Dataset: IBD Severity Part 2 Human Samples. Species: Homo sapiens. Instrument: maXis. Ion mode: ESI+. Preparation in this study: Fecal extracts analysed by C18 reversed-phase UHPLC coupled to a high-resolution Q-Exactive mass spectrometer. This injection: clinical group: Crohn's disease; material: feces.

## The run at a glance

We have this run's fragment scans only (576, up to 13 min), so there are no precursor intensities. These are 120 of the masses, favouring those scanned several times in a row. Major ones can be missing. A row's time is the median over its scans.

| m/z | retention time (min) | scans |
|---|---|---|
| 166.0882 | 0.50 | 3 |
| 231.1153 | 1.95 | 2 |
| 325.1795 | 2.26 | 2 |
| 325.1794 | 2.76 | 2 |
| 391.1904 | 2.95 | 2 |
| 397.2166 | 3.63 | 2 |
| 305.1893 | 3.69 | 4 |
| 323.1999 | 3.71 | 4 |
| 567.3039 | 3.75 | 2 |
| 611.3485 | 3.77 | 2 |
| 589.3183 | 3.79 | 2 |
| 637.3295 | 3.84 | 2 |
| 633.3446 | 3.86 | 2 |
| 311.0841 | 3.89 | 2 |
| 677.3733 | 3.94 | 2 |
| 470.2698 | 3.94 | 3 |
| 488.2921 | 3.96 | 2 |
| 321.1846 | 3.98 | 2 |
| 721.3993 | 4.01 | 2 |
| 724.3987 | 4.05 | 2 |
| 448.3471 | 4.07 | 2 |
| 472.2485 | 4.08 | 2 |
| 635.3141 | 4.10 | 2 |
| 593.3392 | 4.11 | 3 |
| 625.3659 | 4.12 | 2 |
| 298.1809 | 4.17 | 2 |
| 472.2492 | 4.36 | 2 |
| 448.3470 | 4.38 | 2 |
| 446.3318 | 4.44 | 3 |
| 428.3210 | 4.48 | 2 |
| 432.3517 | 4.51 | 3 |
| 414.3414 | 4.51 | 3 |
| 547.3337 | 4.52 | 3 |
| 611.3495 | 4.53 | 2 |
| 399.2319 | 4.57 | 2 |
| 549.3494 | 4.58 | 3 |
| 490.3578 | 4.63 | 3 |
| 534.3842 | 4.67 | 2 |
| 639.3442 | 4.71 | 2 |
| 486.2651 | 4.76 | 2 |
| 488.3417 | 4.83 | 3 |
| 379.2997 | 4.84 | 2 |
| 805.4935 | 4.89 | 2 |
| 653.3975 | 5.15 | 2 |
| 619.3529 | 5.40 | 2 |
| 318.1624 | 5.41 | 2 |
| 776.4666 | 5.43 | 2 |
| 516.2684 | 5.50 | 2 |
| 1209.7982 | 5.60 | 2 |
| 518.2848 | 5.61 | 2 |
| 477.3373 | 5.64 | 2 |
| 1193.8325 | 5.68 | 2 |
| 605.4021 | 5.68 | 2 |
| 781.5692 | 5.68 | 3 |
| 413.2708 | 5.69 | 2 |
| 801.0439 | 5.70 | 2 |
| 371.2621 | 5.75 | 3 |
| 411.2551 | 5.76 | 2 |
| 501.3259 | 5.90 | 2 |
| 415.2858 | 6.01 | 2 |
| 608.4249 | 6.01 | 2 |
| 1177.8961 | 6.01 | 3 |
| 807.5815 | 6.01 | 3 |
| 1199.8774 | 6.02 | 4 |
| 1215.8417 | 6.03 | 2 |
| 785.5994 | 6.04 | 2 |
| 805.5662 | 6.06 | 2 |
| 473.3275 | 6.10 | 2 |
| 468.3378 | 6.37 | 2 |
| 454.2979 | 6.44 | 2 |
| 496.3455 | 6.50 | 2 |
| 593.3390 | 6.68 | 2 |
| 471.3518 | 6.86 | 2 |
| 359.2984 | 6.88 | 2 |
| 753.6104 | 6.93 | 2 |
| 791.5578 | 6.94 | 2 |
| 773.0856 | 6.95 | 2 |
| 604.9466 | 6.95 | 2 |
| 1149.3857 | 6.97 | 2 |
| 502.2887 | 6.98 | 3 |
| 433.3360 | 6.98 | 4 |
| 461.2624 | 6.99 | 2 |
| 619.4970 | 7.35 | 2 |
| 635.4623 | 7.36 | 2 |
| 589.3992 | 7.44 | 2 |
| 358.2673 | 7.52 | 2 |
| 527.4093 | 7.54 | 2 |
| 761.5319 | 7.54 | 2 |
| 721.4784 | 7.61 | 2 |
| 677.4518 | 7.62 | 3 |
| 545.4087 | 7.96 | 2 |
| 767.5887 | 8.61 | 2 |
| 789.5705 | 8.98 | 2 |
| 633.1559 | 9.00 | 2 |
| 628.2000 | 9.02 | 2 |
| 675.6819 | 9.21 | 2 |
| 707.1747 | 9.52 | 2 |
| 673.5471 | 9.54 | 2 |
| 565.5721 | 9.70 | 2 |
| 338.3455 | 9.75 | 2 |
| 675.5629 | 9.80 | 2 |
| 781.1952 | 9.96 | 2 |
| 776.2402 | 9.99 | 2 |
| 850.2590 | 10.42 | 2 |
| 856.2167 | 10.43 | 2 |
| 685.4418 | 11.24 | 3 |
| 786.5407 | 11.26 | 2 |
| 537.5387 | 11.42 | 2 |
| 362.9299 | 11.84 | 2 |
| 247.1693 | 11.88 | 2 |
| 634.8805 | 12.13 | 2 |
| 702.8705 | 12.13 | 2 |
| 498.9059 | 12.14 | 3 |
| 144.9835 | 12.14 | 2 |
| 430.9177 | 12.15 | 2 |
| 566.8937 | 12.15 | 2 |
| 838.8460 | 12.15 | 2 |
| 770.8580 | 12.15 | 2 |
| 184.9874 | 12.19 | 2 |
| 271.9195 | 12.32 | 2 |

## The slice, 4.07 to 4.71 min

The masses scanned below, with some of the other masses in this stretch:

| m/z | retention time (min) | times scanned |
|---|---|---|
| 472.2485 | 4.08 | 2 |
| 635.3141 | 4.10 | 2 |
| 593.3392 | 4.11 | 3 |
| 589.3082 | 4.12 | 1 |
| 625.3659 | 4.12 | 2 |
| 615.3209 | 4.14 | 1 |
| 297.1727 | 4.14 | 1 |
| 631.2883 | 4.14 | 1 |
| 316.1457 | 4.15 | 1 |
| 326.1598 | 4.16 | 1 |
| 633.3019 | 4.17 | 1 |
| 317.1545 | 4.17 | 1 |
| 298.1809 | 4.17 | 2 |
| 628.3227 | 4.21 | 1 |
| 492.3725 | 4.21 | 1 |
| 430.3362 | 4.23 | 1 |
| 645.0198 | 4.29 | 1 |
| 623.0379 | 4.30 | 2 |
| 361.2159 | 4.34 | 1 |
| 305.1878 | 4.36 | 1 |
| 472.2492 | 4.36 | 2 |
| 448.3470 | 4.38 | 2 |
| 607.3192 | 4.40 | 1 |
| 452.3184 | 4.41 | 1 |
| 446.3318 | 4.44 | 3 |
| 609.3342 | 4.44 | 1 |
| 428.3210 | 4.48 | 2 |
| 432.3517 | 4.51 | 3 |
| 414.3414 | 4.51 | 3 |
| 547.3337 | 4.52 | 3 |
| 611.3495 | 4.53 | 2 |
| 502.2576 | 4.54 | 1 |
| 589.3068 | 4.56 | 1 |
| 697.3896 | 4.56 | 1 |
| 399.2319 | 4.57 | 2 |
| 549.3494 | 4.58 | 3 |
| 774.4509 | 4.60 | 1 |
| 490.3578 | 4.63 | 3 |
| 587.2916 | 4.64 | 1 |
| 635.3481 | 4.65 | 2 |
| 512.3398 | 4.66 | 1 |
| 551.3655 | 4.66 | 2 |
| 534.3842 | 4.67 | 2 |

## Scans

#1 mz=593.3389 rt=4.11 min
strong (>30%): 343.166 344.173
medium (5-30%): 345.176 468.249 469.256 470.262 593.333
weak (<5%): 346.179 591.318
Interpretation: C33H45N4O6+; most likely C33H44N4O6 as [M+H]+. No structure assigned.
Candidates for C33H44N4O6 [M+H]+, with the chance of each: CCC1=C(C)C(=O)NC1CC1=NC(=Cc2[nH]c(CC3NC(=O)C(CC)C3C)c(C)c2CCC(=O)O)C(CCC(=O)O)=C1C (in silico): 12%; CCC=C(C)C(Cc1[nH]c(C=C2N=C(CC3NC(=O)C(C)=C3CC)C(C)=C2CCC(=O)O)c(CCC(=O)O)c1C)NC=O: 4%; something else: 84%
Peaks: m/z 593.333 C33H45N4O6+ precursor; m/z 469.256 C28H37O6+; m/z 344.173 C22H22N3O+

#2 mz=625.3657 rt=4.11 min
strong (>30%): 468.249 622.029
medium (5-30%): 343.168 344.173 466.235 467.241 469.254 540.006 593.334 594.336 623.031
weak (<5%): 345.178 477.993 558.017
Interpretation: C34H49N4O7+; most likely C34H48N4O7 as [M+H]+. No structure assigned. Some main peaks are unassigned, so the spectrum may be mixed.

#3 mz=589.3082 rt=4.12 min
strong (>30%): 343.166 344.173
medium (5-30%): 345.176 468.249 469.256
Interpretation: C33H41N4O6+; most likely C33H40N4O6 as [M+H]+. No structure assigned. This scan alone may not settle the call.
Candidates for C33H40N4O6 [M+H]+, with the chance of each: C=CC1=C(C)C(CC2=NC(=Cc3[nH]c(CC4NC(=O)C(C)=C4CC)c(C)c3CCC(=O)O)C(CCC(=O)O)=C2C)NC1=O: 42%; something else: 58%
Peaks: m/z 344.173 C22H22N3O+

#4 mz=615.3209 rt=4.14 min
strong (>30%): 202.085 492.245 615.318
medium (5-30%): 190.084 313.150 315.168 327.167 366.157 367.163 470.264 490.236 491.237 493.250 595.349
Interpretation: Elutes with scan 1, and together they fit one molecule, C33H44N4O6, as [M+H]+ there and [M+Na]+ here. [M+Na]+ of C33H44N4O6; best candidate, uncertain: Urobilinogen, CCC1=C(C)C(Cc2[nH]c(Cc3[nH]c(CC4NC(=O)C(C)=C4CC)c(C)c3CCC(=O)O)c(CCC(=O)O)c2C)NC1=O. Likely class: Tetrapyrroles and derivatives.
Candidates for C33H44N4O6 [M+Na]+, with the chance of each: Urobilinogen, CCC1=C(C)C(Cc2[nH]c(Cc3[nH]c(CC4NC(=O)C(C)=C4CC)c(C)c3CCC(=O)O)c(CCC(=O)O)c2C)NC1=O: 52%; CCC1=C(C)C(Cc2[nH]c(Cc3[nH]c(CC4NC(=O)C(CC)=C4C)c(C)c3CCC(=O)O)c(CCC(=O)O)c2C)NC1=O: 7%; something else: 41%
Peaks: m/z 615.318 C33H44N4NaO6+ precursor; m/z 366.157 C22H21N3NaO+

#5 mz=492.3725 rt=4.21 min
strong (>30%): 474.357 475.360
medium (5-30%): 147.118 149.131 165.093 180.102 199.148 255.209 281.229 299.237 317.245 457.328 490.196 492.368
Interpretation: C29H50NO5+; most likely C29H49NO5 as [M+H]+. No structure assigned. This scan alone may not settle the call.
Peaks: m/z 492.368 C29H50NO5+ precursor; m/z 474.357 C29H48NO4+ (H2O lost); m/z 457.328 C29H45O4+ (H2O + NH3 lost); m/z 317.245 C21H33O2+; m/z 299.237 C21H31O+; m/z 255.209 C19H27+; m/z 199.148 C15H19+; m/z 180.102 C10H14NO2+; m/z 149.131 C11H17+

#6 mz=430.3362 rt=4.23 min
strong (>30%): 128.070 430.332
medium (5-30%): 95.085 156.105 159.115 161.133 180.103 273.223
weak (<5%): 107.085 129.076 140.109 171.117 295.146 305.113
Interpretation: Tentative composition C27H44NO3+. This scan alone may not settle the call.
Peaks: m/z 430.332 C27H44NO3+ precursor; m/z 273.223 C19H29O+; m/z 180.103 C10H14NO2+; m/z 171.117 C13H15+; m/z 161.133 C12H17+; m/z 159.115 C12H15+; m/z 128.070 C6H10NO2+; m/z 107.085 C8H11+; m/z 95.085 C7H11+

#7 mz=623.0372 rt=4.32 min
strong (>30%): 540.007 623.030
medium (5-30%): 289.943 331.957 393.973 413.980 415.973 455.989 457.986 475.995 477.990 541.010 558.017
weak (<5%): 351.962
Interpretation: Reads as inorganic or metal-containing ion. This scan alone may not settle the call.

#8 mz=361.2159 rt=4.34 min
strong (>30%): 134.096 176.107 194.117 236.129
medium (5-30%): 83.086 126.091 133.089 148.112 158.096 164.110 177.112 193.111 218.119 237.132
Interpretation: C20H29N2O4+; most likely C20H28N2O4 as [M+H]+. No structure assigned.
Peaks: m/z 236.129 C13H18NO3+; m/z 218.119 C13H16NO2+; m/z 194.117 C11H16NO2+; m/z 176.107 C11H14NO+; m/z 158.096 C11H12N+; m/z 148.112 C10H14N+; m/z 134.096 C9H12N+; m/z 126.091 C7H12NO+; m/z 83.086 C6H11+

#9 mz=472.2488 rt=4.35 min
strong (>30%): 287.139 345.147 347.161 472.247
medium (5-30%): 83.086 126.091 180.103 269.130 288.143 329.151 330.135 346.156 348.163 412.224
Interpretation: C25H34N3O6+; most likely C25H33N3O6 as [M+H]+. No structure assigned. Likely class: Tetrapyrroles and derivatives.
Peaks: m/z 472.247 C25H34N3O6+ precursor; m/z 412.224 C23H30N3O4+ (C2H4O2 lost); m/z 330.135 C18H20NO5+; m/z 287.139 C16H19N2O3+; m/z 126.091 C7H12NO+; m/z 83.086 C6H11+

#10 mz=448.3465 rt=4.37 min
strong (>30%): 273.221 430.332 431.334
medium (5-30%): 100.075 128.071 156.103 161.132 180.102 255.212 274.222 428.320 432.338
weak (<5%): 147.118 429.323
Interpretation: Composition C27H46NO4+; not identified further.
Peaks: m/z 430.332 C27H44NO3+ (H2O lost); m/z 273.221 C19H29O+; m/z 180.102 C10H14NO2+; m/z 161.132 C12H17+; m/z 128.071 C6H10NO2+; m/z 100.075 C5H10NO+

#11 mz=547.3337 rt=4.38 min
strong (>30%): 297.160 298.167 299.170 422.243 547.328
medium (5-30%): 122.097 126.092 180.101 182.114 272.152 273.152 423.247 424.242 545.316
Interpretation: C32H43N4O4+; most likely C32H42N4O4 as [M+H]+. No structure assigned. This scan alone may not settle the call.
Peaks: m/z 547.328 C32H43N4O4+ precursor; m/z 424.242 C26H34NO4+; m/z 273.152 C11H21N4O4+; m/z 180.101 C10H14NO2+; m/z 126.092 C7H12NO+; m/z 122.097 C8H12N+

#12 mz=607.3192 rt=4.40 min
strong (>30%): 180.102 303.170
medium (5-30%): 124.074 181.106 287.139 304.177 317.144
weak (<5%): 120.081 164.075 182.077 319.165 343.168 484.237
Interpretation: C33H43N4O7+; most likely C33H42N4O7 as [M+H]+. No structure assigned.
Peaks: m/z 182.077 C4H12N3O5+; m/z 180.102 C10H14NO2+; m/z 124.074 C7H10NO+

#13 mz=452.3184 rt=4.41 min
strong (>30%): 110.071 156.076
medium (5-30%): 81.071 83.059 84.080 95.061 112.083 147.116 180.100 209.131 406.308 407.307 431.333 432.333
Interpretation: C24H42N3O5+; most likely C24H41N3O5 as [M+H]+. No structure assigned. This scan alone may not settle the call.
Candidates for C24H41N3O5 [M+H]+, with the chance of each: O=C(O)CCCCCCCCCCCCCCCCC(=O)NC(Cc1cnc[nH]1)C(=O)O (in silico): 9%; O=C(CCCCCCCC1OC1CCCCCCCCO)NC(Cc1cnc[nH]1)C(=O)O (in silico): 3%; something else: 88%
Peaks: m/z 406.308 C23H40N3O3+ (CH2O2 lost); m/z 209.131 C16H17+; m/z 180.100 C10H14NO2+; m/z 156.076 C6H10N3O2+; m/z 147.116 C11H15+; m/z 110.071 C5H8N3+; m/z 95.061 C5H7N2+; m/z 84.080 C5H10N+; m/z 83.059 C4H7N2+; m/z 81.071 C6H9+

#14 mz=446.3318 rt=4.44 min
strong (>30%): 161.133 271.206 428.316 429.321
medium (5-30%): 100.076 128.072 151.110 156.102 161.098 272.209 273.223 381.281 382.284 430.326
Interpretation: Composition C27H44NO4+; not identified further. Likely class: Steroids and steroid derivatives.
Peaks: m/z 428.316 C27H42NO3+ (H2O lost); m/z 381.281 C26H37O2+; m/z 273.223 C19H29O+; m/z 271.206 C19H27O+; m/z 161.133 C12H17+; m/z 156.102 C8H14NO2+; m/z 151.110 C10H15O+; m/z 100.076 C5H10NO+

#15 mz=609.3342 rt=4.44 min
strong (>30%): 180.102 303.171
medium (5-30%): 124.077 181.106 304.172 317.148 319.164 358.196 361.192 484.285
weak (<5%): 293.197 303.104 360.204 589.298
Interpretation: Tentative composition C33H45N4O7+.
Candidates for C33H44N4O7 [M+H]+, with the chance of each: CCC1=C(C)C(Cc2[nH]c(Cc3[nH]c(CC4NC(=O)C(C)=C4CCO)c(C)c3CCC(=O)O)c(CCC(=O)O)c2C)NC1=O: 19%; something else: 81%
Peaks: m/z 484.285 C32H38NO3+; m/z 317.148 C17H21N2O4+; m/z 180.102 C10H14NO2+; m/z 124.077 C7H10NO+

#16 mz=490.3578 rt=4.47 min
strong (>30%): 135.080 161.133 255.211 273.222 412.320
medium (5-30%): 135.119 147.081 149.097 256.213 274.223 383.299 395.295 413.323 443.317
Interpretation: C29H48NO5+; most likely C29H47NO5 as [M+H]+. No structure assigned. Likely class: Steroids and steroid derivatives.
Candidates for C29H47NO5 [M+H]+, with the chance of each: CC(=O)OC1CC(CO)CNC12OC1CC3C4CCC5CC(O)CCC5(C)C4CCC3(C)C1C2C (in silico): 10%; something else: 90%
Peaks: m/z 443.317 C28H43O4+ (CH5NO lost); m/z 412.320 C27H42NO2+ (C2H6O3 lost); m/z 395.295 C27H39O2+; m/z 273.222 C19H29O+; m/z 255.211 C19H27+; m/z 161.133 C12H17+; m/z 149.097 C10H13O+; m/z 147.081 C10H11O+; m/z 135.080 C9H11O+

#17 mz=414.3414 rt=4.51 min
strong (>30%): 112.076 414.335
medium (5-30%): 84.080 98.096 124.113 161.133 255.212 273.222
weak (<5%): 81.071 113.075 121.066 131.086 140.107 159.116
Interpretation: Tentative composition C27H44NO2+. This scan alone may not settle the call.
Candidates for C27H43NO2 [M+H]+, with the chance of each: CC(C)CCCC(C)C1CCC2C3CC(=O)C4=CC(=NO)CCC4(C)C3CCC12C: 9%; CC(CN1CCCC(=O)C1)C1CCC2C3CC=C4CC(O)CCC4(C)C3CCC12C: 9%; CC(C)CCCC(C)C1CCC2C3CC(=O)C4=CNC(=O)CCC4(C)C3CCC12C: 6%; CC(CC1CCN(C)C1=O)C1CCC2C3CC=C4CC(O)CCC4(C)C3CCC12C: 4%; CC(CN1CCC(=O)CC1)C1CCC2C3CC=C4CC(O)CCC4(C)C3CCC12C: 3%; something else: 69%
Peaks: m/z 414.335 C27H44NO2+ precursor; m/z 273.222 C19H29O+; m/z 255.212 C19H27+; m/z 161.133 C12H17+; m/z 159.116 C12H15+; m/z 140.107 C8H14NO+; m/z 131.086 C10H11+; m/z 124.113 C8H14N+; m/z 112.076 C6H10NO+; m/z 98.096 C6H12N+; m/z 84.080 C5H10N+; m/z 81.071 C6H9+

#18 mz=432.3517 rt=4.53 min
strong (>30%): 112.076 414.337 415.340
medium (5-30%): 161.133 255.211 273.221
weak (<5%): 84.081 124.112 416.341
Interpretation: Tentative composition C27H46NO3+. This scan alone may not settle the call.
Candidates for C27H45NO3 [M+H]+, with the chance of each: CC(C)NC(=O)CCC(C)C1CCC2C3CCC4CC(O)CCC4(C)C3CC(=O)C12C: 27%; CC(C)NC1CC2C3CCC(C(C)CCC(=O)O)C3(C)CCC2C2(C)CCC(=O)CC12: 4%; CC(C)NC1CCC2(C)C(CC(=O)C3C2CCC2(C)C(C(C)CCC(=O)O)CCC32)C1: 3%; something else: 66%
Peaks: m/z 414.337 C27H44NO2+ (H2O lost); m/z 273.221 C19H29O+; m/z 255.211 C19H27+; m/z 161.133 C12H17+; m/z 112.076 C6H10NO+; m/z 84.081 C5H10N+

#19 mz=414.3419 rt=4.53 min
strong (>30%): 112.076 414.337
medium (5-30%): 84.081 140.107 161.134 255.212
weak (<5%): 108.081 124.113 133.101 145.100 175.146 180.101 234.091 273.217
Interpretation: Tentative composition C27H44NO2+. This scan alone may not settle the call.
Candidates for C27H43NO2 [M+H]+, with the chance of each: CC(C)CCCC(C)C1CCC2C3CC(=O)C4=CC(=NO)CCC4(C)C3CCC12C: 9%; CC(CN1CCCC(=O)C1)C1CCC2C3CC=C4CC(O)CCC4(C)C3CCC12C: 9%; CC(C)CCCC(C)C1CCC2C3CC(=O)C4=CNC(=O)CCC4(C)C3CCC12C: 6%; CC(CC1CCN(C)C1=O)C1CCC2C3CC=C4CC(O)CCC4(C)C3CCC12C: 4%; CC(CN1CCC(=O)CC1)C1CCC2C3CC=C4CC(O)CCC4(C)C3CCC12C: 3%; something else: 69%
Peaks: m/z 414.337 C27H44NO2+ precursor; m/z 273.217 C19H29O+; m/z 255.212 C19H27+; m/z 180.101 C10H14NO2+; m/z 175.146 C13H19+; m/z 145.100 C11H13+; m/z 140.107 C8H14NO+; m/z 133.101 C10H13+; m/z 124.113 C8H14N+; m/z 112.076 C6H10NO+; m/z 108.081 C7H10N+; m/z 84.081 C5H10N+

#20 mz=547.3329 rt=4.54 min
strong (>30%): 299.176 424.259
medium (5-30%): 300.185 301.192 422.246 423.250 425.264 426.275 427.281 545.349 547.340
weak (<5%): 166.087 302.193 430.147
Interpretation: C32H43N4O4+; most likely C32H42N4O4 as [M+H]+. No structure assigned. Likely class: Tetrapyrroles and derivatives.
Peaks: m/z 423.250 C27H35O4+

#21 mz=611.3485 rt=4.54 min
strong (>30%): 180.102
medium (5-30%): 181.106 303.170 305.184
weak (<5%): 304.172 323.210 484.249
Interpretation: C33H47N4O7+; most likely C33H46N4O7 as [M+H]+. No structure assigned. Likely class: Tetrapyrroles and derivatives.
Peaks: m/z 305.184 C17H25N2O3+; m/z 180.102 C10H14NO2+

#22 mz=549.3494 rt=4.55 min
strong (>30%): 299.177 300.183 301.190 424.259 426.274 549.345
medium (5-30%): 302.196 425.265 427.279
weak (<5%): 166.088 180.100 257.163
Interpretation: C32H45N4O4+; most likely C32H44N4O4 as [M+H]+. No structure assigned. Likely class: Tetrapyrroles and derivatives. This scan alone may not settle the call.
Peaks: m/z 549.345 C32H45N4O4+ precursor; m/z 425.265 C27H37O4+; m/z 257.163 C16H21N2O+; m/z 180.100 C10H14NO2+

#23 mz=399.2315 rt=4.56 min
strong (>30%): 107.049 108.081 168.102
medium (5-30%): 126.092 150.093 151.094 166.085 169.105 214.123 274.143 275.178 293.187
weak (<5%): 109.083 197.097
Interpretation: C23H31N2O4+; most likely C23H30N2O4 as [M+H]+. No structure assigned. This scan alone may not settle the call.
Peaks: m/z 275.178 C21H23+; m/z 274.143 C16H20NO3+; m/z 214.123 C14H16NO+; m/z 197.097 C14H13O+; m/z 168.102 C9H14NO2+; m/z 166.085 C9H12NO2+; m/z 126.092 C7H12NO+; m/z 108.081 C7H10N+; m/z 107.049 C7H7O+

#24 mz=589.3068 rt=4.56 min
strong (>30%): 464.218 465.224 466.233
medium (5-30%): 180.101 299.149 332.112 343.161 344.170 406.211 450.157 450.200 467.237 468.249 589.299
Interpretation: Tentative composition C33H41N4O6+. The call may need more than this one scan.
Candidates for C33H40N4O6 [M+H]+, with the chance of each: C=CC1=C(C)C(Cc2[nH]c(Cc3[nH]c(CC4NC(=O)C(C)=C4C=C)c(C)c3CCC(=O)O)c(CCC(=O)O)c2C)NC1=O: 12%; something else: 88%
Peaks: m/z 589.299 C33H41N4O6+ precursor; m/z 465.224 C28H33O6+; m/z 332.112 C17H18NO6+; m/z 180.101 C10H14NO2+

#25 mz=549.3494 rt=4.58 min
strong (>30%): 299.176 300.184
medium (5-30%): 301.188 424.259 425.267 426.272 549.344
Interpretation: C32H45N4O4+; most likely C32H44N4O4 as [M+H]+. No structure assigned. Likely class: Tetrapyrroles and derivatives. This scan alone may not settle the call.
Peaks: m/z 549.344 C32H45N4O4+ precursor; m/z 425.267 C27H37O4+

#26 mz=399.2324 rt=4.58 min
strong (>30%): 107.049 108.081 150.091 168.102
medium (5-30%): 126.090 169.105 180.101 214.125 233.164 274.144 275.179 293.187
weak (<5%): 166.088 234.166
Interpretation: C23H31N2O4+; most likely C23H30N2O4 as [M+H]+. No structure assigned.
Peaks: m/z 275.179 C21H23+; m/z 274.144 C16H20NO3+; m/z 233.164 C14H21N2O+; m/z 180.101 C10H14NO2+; m/z 168.102 C9H14NO2+; m/z 150.091 C9H12NO+; m/z 126.090 C7H12NO+; m/z 108.081 C7H10N+; m/z 107.049 C7H7O+

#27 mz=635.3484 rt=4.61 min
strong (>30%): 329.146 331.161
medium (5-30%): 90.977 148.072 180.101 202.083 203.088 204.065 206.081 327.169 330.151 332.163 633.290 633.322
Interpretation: Tentative composition C33H48N4NaO7+. Another ion of the same compound would help confirm this.
Peaks: m/z 206.081 C11H12NO3+; m/z 204.065 C11H10NO3+; m/z 180.101 C10H14NO2+; m/z 90.977 C3NaO2+

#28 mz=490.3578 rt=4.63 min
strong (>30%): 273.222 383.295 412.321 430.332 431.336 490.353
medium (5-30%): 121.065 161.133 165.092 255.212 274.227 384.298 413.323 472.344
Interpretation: Tentative composition C29H48NO5+. This scan alone may not settle the call.
Peaks: m/z 490.353 C29H48NO5+ precursor; m/z 472.344 C29H46NO4+ (H2O lost); m/z 430.332 C27H44NO3+ (C2H4O2 lost); m/z 412.321 C27H42NO2+ (C2H6O3 lost); m/z 383.295 C26H39O2+; m/z 273.222 C19H29O+; m/z 255.212 C19H27+; m/z 165.092 C10H13O2+; m/z 161.133 C12H17+; m/z 121.065 C8H9O+

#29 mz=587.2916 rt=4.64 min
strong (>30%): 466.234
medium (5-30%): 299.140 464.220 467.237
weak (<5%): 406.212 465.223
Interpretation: C33H39N4O6+; most likely C33H38N4O6 as [M+H]+. No structure assigned.
Candidates for C33H38N4O6 [M+H]+, with the chance of each: C=CC1=C(C)C(Cc2[nH]c(C=c3[nH]c(=CC4=NC(=O)C(C)C4=CC)c(C)c3CCC(=O)O)c(CCC(=O)O)c2C)NC1=O: 44%; something else: 56%

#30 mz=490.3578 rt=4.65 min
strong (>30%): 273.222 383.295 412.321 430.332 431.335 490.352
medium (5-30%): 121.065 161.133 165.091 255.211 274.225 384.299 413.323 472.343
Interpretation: Tentative composition C29H48NO5+. This scan alone may not settle the call.
Peaks: m/z 490.352 C29H48NO5+ precursor; m/z 472.343 C29H46NO4+ (H2O lost); m/z 430.332 C27H44NO3+ (C2H4O2 lost); m/z 412.321 C27H42NO2+ (C2H6O3 lost); m/z 383.295 C26H39O2+; m/z 273.222 C19H29O+; m/z 255.211 C19H27+; m/z 165.091 C10H13O2+; m/z 161.133 C12H17+; m/z 121.065 C8H9O+

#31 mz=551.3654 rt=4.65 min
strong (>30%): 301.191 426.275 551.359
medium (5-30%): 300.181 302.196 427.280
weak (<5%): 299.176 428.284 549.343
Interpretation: Tentative composition C32H47N4O4+.

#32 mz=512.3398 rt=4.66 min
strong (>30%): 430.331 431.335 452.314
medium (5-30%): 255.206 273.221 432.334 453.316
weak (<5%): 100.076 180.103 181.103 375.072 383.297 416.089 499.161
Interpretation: Appears at about the same time as scan 16, and together they fit one molecule, C29H47NO5, as [M+H]+ there and [M+Na]+ here. The ion is then C29H47NNaO5+.
Candidates for C29H47NO5 [M+Na]+, with the chance of each: CC(=O)OC1CC(CO)CNC12OC1CC3C4CCC5CC(O)CCC5(C)C4CCC3(C)C1C2C (in silico): 9%; CC(=O)OC1CCC2(C)C(CCC3C2CCC2(C)C3CC3OC4(NCC(CO)CC4O)C(C)C32)C1 (in silico): 6%; something else: 85%
Peaks: m/z 273.221 C19H29O+; m/z 180.103 C10H14NO2+

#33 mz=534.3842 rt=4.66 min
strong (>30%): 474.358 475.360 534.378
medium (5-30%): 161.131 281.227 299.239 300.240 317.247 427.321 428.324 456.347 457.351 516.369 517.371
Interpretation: C31H52NO6+; most likely C31H51NO6 as [M+H]+. No structure assigned.
Peaks: m/z 534.378 C31H52NO6+ precursor; m/z 516.369 C31H50NO5+ (H2O lost); m/z 474.358 C29H48NO4+ (C2H4O2 lost); m/z 456.347 C29H46NO3+ (C2H6O3 lost); m/z 427.321 C28H43O3+; m/z 317.247 C21H33O2+; m/z 299.239 C21H31O+; m/z 281.227 C21H29+; m/z 161.131 C12H17+

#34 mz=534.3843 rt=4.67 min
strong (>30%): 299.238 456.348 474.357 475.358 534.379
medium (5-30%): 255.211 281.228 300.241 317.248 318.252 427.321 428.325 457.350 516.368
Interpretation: C31H52NO6+; most likely C31H51NO6 as [M+H]+. No structure assigned.
Peaks: m/z 534.379 C31H52NO6+ precursor; m/z 516.368 C31H50NO5+ (H2O lost); m/z 474.357 C29H48NO4+ (C2H4O2 lost); m/z 456.348 C29H46NO3+ (C2H6O3 lost); m/z 427.321 C28H43O3+; m/z 317.248 C21H33O2+; m/z 299.238 C21H31O+; m/z 281.228 C21H29+; m/z 255.211 C19H27+

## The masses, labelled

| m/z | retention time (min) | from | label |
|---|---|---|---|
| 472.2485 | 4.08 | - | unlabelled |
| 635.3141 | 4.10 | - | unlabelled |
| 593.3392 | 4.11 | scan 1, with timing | probably [M+H]+ of the molecule that gives 615.3209 (tentatively Urobilinogen) |
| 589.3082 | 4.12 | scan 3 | probably C33H40N4O6 [M+H]+ |
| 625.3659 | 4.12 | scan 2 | probably C34H48N4O7 [M+H]+ (the spectrum may be mixed) |
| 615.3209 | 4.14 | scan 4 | tentatively Urobilinogen, C33H44N4O6 [M+Na]+ |
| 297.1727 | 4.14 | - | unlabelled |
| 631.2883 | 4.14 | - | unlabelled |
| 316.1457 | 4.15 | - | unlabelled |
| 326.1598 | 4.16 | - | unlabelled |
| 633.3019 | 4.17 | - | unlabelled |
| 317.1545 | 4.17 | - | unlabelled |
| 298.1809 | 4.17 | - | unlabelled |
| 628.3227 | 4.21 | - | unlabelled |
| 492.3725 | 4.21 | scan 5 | probably C29H49NO5 [M+H]+ |
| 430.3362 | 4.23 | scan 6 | tentatively C27H44NO3+ |
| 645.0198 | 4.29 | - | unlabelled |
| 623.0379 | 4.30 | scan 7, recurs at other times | probably an inorganic or metal-containing ion (perhaps background, or a peak's tail) |
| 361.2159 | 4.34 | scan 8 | probably C20H28N2O4 [M+H]+ |
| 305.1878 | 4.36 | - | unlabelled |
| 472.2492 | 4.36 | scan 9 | probably C25H33N3O6 [M+H]+ |
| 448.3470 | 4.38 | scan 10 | C27H46NO4+ |
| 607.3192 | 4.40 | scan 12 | probably C33H42N4O7 [M+H]+ |
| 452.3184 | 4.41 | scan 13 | probably C24H41N3O5 [M+H]+ |
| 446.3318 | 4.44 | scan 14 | C27H44NO4+ |
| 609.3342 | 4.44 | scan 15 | tentatively C33H45N4O7+ |
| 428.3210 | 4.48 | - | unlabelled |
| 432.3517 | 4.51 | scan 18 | tentatively C27H46NO3+ |
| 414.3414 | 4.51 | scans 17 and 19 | tentatively C27H44NO2+ |
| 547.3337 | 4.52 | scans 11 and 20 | probably C32H42N4O4 [M+H]+ |
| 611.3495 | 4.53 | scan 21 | probably C33H46N4O7 [M+H]+ |
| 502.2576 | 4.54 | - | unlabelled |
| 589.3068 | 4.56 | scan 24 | tentatively C33H41N4O6+ |
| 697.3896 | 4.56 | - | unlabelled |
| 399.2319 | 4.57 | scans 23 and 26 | probably C23H30N2O4 [M+H]+ |
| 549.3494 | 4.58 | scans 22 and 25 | probably C32H44N4O4 [M+H]+ |
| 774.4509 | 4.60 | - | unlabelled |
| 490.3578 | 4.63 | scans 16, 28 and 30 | probably C29H47NO5 [M+H]+ |
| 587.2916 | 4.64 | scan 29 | probably C33H38N4O6 [M+H]+ |
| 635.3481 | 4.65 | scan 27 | tentatively C33H48N4NaO7+ |
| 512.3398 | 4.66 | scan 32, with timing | probably [M+Na]+ of the molecule that gives 490.3578 (C29H47NO5) |
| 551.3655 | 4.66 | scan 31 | tentatively C32H47N4O4+ |
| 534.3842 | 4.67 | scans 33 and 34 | probably C31H51NO6 [M+H]+ |

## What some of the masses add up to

- At 4.14 min, 2 masses probably come from one molecule, tentatively Urobilinogen (C33H44N4O6): 615.3209 [M+Na]+ and 593.3392 [M+H]+.
- At 4.63 min, 2 masses probably come from one molecule, C29H47NO5: 490.3578 [M+H]+ and 512.3398 [M+Na]+.